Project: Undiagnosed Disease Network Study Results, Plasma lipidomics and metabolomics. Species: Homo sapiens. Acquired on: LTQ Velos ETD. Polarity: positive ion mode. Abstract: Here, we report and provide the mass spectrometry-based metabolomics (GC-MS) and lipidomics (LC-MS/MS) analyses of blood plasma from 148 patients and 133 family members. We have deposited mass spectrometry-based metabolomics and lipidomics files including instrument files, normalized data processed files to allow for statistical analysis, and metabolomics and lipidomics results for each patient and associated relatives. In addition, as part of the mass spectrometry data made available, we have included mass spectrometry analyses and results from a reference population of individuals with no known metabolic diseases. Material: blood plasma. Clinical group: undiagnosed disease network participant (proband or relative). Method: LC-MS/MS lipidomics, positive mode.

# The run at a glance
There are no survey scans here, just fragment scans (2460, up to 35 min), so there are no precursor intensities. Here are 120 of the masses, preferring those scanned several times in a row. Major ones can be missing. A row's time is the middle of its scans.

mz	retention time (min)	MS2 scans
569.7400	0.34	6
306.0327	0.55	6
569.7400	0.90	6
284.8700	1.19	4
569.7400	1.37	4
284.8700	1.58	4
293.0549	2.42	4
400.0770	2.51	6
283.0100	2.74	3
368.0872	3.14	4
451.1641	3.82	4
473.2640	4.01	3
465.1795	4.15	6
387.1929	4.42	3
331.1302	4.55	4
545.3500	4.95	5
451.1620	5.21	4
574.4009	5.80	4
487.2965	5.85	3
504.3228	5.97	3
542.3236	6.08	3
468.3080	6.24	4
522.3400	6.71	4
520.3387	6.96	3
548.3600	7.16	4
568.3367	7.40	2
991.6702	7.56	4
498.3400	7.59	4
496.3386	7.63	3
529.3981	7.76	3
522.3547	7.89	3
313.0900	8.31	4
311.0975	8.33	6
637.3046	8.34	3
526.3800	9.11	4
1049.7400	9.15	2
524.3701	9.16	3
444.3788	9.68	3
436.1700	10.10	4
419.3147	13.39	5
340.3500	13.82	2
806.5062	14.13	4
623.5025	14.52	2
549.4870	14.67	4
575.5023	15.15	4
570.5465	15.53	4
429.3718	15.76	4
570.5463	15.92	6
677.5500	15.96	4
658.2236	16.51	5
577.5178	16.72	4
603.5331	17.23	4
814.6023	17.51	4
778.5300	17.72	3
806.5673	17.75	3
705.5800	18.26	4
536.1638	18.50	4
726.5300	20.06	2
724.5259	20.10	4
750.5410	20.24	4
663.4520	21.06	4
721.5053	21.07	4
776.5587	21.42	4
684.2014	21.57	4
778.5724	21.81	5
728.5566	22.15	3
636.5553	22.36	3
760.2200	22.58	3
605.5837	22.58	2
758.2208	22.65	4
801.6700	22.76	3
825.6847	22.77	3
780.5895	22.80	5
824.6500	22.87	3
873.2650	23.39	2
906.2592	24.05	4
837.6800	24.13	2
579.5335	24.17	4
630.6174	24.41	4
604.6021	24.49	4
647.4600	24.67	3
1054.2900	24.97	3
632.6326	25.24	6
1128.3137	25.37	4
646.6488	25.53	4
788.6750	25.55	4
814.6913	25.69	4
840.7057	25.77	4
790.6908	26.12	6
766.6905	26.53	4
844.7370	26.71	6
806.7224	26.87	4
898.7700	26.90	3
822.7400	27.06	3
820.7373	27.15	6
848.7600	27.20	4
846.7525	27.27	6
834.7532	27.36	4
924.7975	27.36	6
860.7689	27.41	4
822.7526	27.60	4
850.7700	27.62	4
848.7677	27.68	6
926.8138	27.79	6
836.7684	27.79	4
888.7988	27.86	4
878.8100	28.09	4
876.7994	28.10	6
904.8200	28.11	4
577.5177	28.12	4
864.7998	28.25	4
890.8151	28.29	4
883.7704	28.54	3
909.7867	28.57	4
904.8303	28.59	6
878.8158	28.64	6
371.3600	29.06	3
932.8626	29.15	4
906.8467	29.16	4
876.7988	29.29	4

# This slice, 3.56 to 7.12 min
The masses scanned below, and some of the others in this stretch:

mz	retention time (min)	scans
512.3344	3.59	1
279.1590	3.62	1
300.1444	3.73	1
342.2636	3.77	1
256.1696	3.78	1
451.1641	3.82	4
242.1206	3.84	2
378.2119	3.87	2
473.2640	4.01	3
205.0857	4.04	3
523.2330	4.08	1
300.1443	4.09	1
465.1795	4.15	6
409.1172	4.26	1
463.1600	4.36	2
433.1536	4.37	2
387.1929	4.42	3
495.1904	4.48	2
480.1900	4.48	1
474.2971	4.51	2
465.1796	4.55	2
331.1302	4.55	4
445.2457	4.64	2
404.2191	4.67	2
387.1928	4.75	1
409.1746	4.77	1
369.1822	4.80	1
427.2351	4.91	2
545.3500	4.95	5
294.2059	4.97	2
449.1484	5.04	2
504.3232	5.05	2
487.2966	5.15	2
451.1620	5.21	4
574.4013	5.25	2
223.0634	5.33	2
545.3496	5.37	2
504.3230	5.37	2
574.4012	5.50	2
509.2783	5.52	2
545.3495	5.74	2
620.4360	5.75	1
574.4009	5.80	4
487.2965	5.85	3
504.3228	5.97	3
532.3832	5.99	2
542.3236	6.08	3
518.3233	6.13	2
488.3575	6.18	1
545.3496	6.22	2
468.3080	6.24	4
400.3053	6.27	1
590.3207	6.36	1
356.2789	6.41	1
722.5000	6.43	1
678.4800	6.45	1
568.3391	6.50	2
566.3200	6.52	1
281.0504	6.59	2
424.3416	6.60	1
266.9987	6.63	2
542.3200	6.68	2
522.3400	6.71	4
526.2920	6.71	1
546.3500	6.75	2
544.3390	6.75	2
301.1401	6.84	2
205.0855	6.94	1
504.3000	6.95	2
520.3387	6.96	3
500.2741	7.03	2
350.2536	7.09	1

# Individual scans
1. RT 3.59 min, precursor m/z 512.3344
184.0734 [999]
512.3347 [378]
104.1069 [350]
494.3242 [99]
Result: A weak lead: LPC 16:0;O, C24H50NO8P, [M+H]+. (p = 0.99).
Assigned peaks:
  512.3347: C24H51NO8P+ precursor
  494.3242: C24H49NO7P+
  184.0734: C5H15NO4P+
  104.1069: C5H14NO+

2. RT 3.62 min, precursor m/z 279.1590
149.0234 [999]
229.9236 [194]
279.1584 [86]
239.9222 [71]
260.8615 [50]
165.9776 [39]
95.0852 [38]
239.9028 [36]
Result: Tentatively Dibutyl phthalate, CCCCOC(=O)c1ccccc1C(=O)OCCCC or a related isomer (C16H22O4, [M+H]+). (p = 0.67).
Assigned peaks:
  279.1584: C16H23O4+ precursor
  149.0234: C8H5O3+

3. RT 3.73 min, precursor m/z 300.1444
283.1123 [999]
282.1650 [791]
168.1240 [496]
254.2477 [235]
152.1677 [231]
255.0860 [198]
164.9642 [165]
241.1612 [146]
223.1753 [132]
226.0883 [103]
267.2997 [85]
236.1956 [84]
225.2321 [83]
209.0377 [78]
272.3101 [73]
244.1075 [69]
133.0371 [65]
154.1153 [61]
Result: Neutral losses: C2H7N to 255.0860. Fragments with one fitting formula: 168.1240 C7H14N5+. No formula scored well. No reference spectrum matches.

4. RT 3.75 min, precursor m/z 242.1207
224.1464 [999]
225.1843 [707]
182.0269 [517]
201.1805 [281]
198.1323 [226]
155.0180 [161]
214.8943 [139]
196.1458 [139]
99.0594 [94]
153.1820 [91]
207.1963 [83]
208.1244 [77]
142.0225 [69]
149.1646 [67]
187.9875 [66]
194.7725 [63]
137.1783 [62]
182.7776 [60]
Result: Tentative composition C12H20NO2S+. A better scan would help confirm this. Much of the strong signal is not assigned to this ion.

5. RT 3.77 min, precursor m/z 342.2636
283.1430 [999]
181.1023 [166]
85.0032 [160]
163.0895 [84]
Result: Tentative composition C19H36NO4+. A better scan would help confirm this. Much of the strong signal is not assigned to this ion.

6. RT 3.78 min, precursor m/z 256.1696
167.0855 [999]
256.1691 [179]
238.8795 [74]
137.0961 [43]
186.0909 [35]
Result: Tentative composition C17H22NO+. (p = 0.86).
Assigned peaks:
  256.1691: C17H22NO+ precursor
  167.0855: C13H11+
  137.0961: C9H13O+

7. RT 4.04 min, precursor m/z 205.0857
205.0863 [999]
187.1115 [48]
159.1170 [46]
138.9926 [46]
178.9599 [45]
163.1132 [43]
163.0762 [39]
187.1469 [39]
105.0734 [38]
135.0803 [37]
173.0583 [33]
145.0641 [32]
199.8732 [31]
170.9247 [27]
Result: Tentative composition C12H13O3+.

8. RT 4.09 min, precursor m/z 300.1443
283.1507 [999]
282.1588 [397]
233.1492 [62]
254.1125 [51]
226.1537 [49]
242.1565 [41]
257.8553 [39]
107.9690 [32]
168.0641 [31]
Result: Tentative composition C14H22NO6+. A better scan would help confirm this. Much of the strong signal is not assigned to this ion.

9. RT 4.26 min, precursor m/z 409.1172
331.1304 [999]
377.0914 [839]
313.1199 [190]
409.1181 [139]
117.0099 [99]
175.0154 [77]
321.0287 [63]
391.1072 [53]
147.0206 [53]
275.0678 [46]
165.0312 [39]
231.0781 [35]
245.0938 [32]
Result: Reads as metal adduct ion. (p = 0.80)

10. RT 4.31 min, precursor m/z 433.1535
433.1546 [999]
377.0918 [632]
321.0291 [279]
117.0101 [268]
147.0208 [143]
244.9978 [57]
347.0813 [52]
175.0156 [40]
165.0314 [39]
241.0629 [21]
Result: Tentative composition C19H31O7P2+. (p = 0.54).
Structure candidates for C19H30O7P2 [M+H]+, most likely first:
  CC(C)(C)c1ccc(OP2(=O)OCC3(COP(=O)(O)C3)CO2)c(C(C)(C)C)c1 (in silico) 0.16
  none of these 0.84
Assigned peaks:
  433.1546: C19H31O7P2+ precursor
  377.0918: C15H23O7P2+
  347.0813: C14H21O6P2+
  321.0291: C11H15O7P2+
  244.9978: C5H11O7P2+
  175.0156: C6H8O4P+
  165.0314: C5H10O4P+
  147.0208: C5H8O3P+

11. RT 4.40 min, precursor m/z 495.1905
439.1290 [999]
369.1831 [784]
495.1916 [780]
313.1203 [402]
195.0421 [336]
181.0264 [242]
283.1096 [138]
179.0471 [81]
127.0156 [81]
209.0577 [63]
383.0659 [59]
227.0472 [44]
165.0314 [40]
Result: Neutral losses: C4H8 to 439.1290. Formula candidates: C21H37O9P2+ 0.76. The first would be C21H36O9P2 as [M+H]+. Under C21H37O9P2+: fragments: 439.1290 C17H29O9P2+, 383.0659 C13H21O9P2+, 369.1831 C19H30O5P+, 313.1203 C15H22O5P+, 283.1096 C14H20O4P+, 227.0472 C10H12O4P+, 209.0577 C7H14O5P+, 195.0421 C6H12O5P+, 181.0264 C5H10O5P+, 179.0471 C6H12O4P+, 165.0314 C5H10O4P+, 127.0156 C2H8O4P+. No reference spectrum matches.

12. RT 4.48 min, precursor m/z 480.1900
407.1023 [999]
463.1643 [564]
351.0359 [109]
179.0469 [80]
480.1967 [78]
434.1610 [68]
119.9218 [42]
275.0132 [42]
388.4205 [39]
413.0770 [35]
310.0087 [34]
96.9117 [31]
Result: Neutral losses: NH3 to 463.1643. Formula candidates: C29H26N3O4+ 0.61. Under C29H26N3O4+: assigned product ions: 463.1643 C29H23N2O4+, 407.1023 C25H15N2O4+. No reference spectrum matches.

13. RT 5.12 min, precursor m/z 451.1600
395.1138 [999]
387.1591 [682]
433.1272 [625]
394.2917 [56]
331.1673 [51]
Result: Formula candidates: C23H23N4O6+ 0.60. The first would be C23H22N4O6 as [M+H]+. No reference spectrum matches.

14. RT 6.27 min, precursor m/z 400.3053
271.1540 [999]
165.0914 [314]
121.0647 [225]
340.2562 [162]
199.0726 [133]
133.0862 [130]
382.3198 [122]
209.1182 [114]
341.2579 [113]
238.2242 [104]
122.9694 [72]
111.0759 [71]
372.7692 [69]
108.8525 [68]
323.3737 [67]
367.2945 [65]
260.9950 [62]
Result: Tentative composition C22H42NO5+. A better scan would help confirm this. (p = 0.71).
Assigned peaks:
  271.1540: C14H23O5+
  165.0914: C10H13O2+
  121.0647: C8H9O+

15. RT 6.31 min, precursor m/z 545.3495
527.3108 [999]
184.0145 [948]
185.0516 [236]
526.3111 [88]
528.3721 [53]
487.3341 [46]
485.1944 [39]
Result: Tentative composition C31H50N2O4P+. This ion alone may not settle the call.

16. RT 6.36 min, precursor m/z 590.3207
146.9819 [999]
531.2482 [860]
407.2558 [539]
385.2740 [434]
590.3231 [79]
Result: Likely the lipid LPC 22:6 (C30H50NO7P, [M+Na]+). (p = 0.76).
Assigned peaks:
  590.3231: C30H50NNaO7P+ precursor
  531.2482: C27H41NaO7P+
  385.2740: C25H37O3+
  146.9819: C2H5NaO4P+

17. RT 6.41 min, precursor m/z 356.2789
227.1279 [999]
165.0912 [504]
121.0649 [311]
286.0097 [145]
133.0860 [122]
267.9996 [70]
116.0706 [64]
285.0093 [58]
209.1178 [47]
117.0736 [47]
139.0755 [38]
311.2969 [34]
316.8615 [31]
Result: Tentatively CC(C)(C)CC(C)(C)c1ccc(OCCOCCOCCO)cc1 (C20H34O4, [M+NH4]+). (p = 0.69).
Structure candidates for C20H34O4 [M+NH4]+, most likely first:
  CC(C)(C)CC(C)(C)c1ccc(OCCOCCOCCO)cc1 0.69
  CCCCCC(C)(C)c1ccc(OCCOCCOCCO)cc1 0.03
  none of these 0.28
Assigned peaks:
  227.1279: C12H19O4+
  165.0912: C10H13O2+
  121.0649: C8H9O+

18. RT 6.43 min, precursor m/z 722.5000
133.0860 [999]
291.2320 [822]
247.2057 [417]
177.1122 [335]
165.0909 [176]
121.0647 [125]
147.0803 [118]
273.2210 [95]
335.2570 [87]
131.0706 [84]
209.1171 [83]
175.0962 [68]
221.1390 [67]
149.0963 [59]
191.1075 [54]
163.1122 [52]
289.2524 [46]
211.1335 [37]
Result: Tentatively CCCCCCCCCc1ccc(OCCOCCOCCOCCOCCOCCOCCOCCOCCOCCOCCO)cc1 or a related isomer (C37H68O12, [M+NH4]+). (p = 0.53).
Structure candidates for C37H68O12 [M+NH4]+, most likely first:
  CCCCCCCCCc1ccc(OCCOCCOCCOCCOCCOCCOCCOCCOCCOCCOCCO)cc1 0.39
  CCCCCCC(C)(C)c1ccc(OCCOCCOCCOCCOCCOCCOCCOCCOCCOCCOCCO)cc1 0.05
  CCC(C)CCC(CC)c1ccc(OCCOCCOCCOCCOCCOCCOCCOCCOCCOCCOCCO)cc1 0.05
  CCCCCC(C)(CC)c1ccc(OCCOCCOCCOCCOCCOCCOCCOCCOCCOCCOCCO)cc1 0.04
  none of these 0.47
Assigned peaks:
  335.2570: C21H35O3+
  291.2320: C19H31O2+
  289.2524: C20H33O+
  273.2210: C19H29O+
  247.2057: C17H27O+
  221.1390: C10H21O5+
  209.1171: C12H17O3+
  191.1075: C12H15O2+
  177.1122: C8H17O4+
  175.0962: C8H15O4+
  165.0909: C10H13O2+
  163.1122: C11H15O+
  149.0963: C10H13O+
  147.0803: C10H11O+
  133.0860: C6H13O3+
  131.0706: C6H11O3+
  121.0647: C8H9O+

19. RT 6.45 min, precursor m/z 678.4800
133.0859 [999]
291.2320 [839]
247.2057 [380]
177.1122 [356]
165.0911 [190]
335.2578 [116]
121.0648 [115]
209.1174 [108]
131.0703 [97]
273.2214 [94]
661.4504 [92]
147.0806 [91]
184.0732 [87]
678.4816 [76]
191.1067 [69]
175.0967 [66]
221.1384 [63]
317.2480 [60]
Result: Tentatively CCCCCCCCCc1ccc(OCCOCCOCCOCCOCCOCCOCCOCCOCCOCCO)cc1 or a related isomer (C35H64O11, [M+NH4]+). (p = 0.53). Class: Phenol ethers.
Structure candidates for C35H64O11 [M+NH4]+, most likely first:
  CCCCCCCCCc1ccc(OCCOCCOCCOCCOCCOCCOCCOCCOCCOCCO)cc1 0.34
  CC(C)CC(C)CC(C)c1ccc(OCCOCCOCCOCCOCCOCCOCCOCCOCCOCCO)cc1 0.06
  CCC(C)CCC(CC)c1ccc(OCCOCCOCCOCCOCCOCCOCCOCCOCCOCCO)cc1 0.06
  CCCCCCC(C)(C)c1ccc(OCCOCCOCCOCCOCCOCCOCCOCCOCCOCCO)cc1 0.04
  CC(C)CCCCCCc1ccc(OCCOCCOCCOCCOCCOCCOCCOCCOCCOCCO)cc1 0.03
  none of these 0.47
Assigned peaks:
  678.4816: C35H68NO11+ precursor
  661.4504: C35H65O11+
  335.2578: C21H35O3+
  317.2480: C21H33O2+
  291.2320: C19H31O2+
  273.2214: C19H29O+
  247.2057: C17H27O+
  221.1384: C10H21O5+
  209.1174: C12H17O3+
  191.1067: C12H15O2+
  177.1122: C8H17O4+
  175.0967: C8H15O4+
  165.0911: C10H13O2+
  147.0806: C10H11O+
  133.0859: C6H13O3+
  131.0703: C6H11O3+
  121.0648: C8H9O+

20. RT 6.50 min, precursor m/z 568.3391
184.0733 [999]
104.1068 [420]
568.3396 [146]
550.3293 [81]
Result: Likely the lipid LPC 22:6 (C30H50NO7P, [M+H]+). (p = 0.84).
Assigned peaks:
  568.3396: C30H51NO7P+ precursor
  550.3293: C30H49NO6P+
  184.0733: C5H15NO4P+
  104.1068: C5H14NO+

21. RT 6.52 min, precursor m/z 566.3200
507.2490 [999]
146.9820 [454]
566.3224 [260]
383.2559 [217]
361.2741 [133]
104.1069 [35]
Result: Likely the lipid LPC 20:4 (C28H50NO7P, [M+Na]+). (p = 0.85).
Assigned peaks:
  566.3224: C28H50NNaO7P+ precursor
  507.2490: C25H41NaO7P+
  361.2741: C23H37O3+
  146.9820: C2H5NaO4P+

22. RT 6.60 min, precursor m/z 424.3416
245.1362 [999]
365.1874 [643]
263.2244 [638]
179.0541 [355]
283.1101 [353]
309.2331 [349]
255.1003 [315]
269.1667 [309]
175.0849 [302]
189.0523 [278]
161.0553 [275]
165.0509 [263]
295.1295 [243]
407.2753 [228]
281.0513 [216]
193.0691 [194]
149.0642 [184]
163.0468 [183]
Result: Tentative composition C25H46NO4+. A better scan would help confirm this. Much of the strong signal is not assigned to this ion.

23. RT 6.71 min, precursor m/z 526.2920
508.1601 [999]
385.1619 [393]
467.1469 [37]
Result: Tentative composition C30H36N7O2+. A better scan would help confirm this. Much of the strong signal is not assigned to this ion.

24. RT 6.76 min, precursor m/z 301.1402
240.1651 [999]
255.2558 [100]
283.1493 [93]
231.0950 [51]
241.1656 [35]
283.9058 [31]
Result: Composition C16H22NaO4+; not identified further. This ion alone may not settle the call.

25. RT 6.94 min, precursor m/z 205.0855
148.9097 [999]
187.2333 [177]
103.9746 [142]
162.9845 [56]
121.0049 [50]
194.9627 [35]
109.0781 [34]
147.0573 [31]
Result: Tentative composition C12H13O3+. A better scan would help confirm this. Much of the strong signal is not assigned to this ion.

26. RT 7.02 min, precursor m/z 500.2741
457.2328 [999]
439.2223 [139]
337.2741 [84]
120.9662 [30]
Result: A weak lead: LPE 18:2, C23H44NO7P, [M+Na]+. (p = 0.53).
Assigned peaks:
  457.2328: C21H39NaO7P+
  439.2223: C21H37NaO6P+
  337.2741: C21H37O3+

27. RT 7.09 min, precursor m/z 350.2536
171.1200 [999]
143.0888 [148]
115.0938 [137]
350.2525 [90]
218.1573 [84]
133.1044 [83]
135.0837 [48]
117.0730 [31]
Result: Formula candidates: C18H40NOS2+ 0.18. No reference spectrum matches.

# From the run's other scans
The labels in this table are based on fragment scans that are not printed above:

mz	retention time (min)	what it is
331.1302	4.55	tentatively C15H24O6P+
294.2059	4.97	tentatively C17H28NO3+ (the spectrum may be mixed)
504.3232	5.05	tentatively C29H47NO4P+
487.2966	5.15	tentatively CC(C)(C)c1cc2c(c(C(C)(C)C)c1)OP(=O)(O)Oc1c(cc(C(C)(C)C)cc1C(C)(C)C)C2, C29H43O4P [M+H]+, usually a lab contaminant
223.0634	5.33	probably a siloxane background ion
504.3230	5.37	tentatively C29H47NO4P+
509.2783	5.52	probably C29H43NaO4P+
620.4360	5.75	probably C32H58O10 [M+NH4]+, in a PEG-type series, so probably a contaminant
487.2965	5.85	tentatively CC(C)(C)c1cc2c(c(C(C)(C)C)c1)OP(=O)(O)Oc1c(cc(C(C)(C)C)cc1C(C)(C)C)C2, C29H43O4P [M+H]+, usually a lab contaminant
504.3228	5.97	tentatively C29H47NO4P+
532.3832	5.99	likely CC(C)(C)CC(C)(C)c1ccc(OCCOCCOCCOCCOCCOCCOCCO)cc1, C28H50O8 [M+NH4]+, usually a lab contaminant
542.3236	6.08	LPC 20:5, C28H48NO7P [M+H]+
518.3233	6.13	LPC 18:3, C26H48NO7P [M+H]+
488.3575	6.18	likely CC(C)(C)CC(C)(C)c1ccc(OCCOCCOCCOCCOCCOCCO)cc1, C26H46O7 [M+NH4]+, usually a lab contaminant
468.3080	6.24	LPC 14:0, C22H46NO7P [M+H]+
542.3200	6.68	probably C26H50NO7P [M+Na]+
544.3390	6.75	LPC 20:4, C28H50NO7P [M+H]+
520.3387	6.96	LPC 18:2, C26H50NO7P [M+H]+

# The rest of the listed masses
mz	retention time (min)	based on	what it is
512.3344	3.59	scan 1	tentatively LPC 16:0;O, C24H50NO8P [M+H]+
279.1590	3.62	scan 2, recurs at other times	tentatively Dibutyl phthalate or an isomer, C16H22O4 [M+H]+, usually a lab contaminant (perhaps background, or a peak's tail)
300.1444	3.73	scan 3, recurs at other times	unknown (perhaps background, or a peak's tail)
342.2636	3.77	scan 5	tentatively C19H36NO4+ (the spectrum may be mixed)
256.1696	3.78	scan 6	tentatively C17H22NO+
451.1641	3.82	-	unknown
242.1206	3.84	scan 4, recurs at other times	tentatively C12H20NO2S+ (the spectrum may be mixed) (perhaps background, or a peak's tail)
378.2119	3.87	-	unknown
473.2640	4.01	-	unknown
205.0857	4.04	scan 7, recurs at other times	tentatively C12H13O3+ (perhaps background, or a peak's tail)
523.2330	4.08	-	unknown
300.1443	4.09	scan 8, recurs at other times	tentatively C14H22NO6+ (the spectrum may be mixed) (perhaps background, or a peak's tail)
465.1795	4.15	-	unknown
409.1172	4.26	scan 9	probably a metal adduct ion
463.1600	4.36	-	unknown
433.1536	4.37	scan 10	tentatively C19H31O7P2+
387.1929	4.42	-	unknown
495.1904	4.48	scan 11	unknown
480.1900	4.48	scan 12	unknown
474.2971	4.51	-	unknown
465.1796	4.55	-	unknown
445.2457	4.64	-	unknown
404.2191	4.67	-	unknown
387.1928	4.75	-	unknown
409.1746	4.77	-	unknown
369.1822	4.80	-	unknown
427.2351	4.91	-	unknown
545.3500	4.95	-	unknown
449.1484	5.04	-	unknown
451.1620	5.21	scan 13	unknown
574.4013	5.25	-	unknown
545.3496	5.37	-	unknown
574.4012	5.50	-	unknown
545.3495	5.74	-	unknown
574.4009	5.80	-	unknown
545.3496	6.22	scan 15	tentatively C31H50N2O4P+
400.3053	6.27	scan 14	tentatively C22H42NO5+, in a PEG-type series, so probably a contaminant
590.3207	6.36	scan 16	likely LPC 22:6, C30H50NO7P [M+Na]+
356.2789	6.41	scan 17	tentatively CC(C)(C)CC(C)(C)c1ccc(OCCOCCOCCO)cc1, C20H34O4 [M+NH4]+, usually a lab contaminant
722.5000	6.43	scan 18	tentatively CCCCCCCCCc1ccc(OCCOCCOCCOCCOCCOCCOCCOCCOCCOCCOCCO)cc1 or an isomer, C37H68O12 [M+NH4]+, usually a lab contaminant
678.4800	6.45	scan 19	tentatively CCCCCCCCCc1ccc(OCCOCCOCCOCCOCCOCCOCCOCCOCCOCCO)cc1 or an isomer, C35H64O11 [M+NH4]+, usually a lab contaminant
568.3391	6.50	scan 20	likely LPC 22:6, C30H50NO7P [M+H]+
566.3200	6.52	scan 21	likely LPC 20:4, C28H50NO7P [M+Na]+
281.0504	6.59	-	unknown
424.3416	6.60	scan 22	tentatively C25H46NO4+ (the spectrum may be mixed)
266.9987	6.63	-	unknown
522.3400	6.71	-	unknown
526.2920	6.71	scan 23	tentatively C30H36N7O2+ (the spectrum may be mixed)
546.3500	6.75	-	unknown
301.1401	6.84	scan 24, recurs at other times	probably C16H22NaO4+ (perhaps background, or a peak's tail)
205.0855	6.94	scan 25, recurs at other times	tentatively C12H13O3+ (the spectrum may be mixed) (perhaps background, or a peak's tail)
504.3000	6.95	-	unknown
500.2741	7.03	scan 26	tentatively LPE 18:2, C23H44NO7P [M+Na]+
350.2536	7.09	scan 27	unknown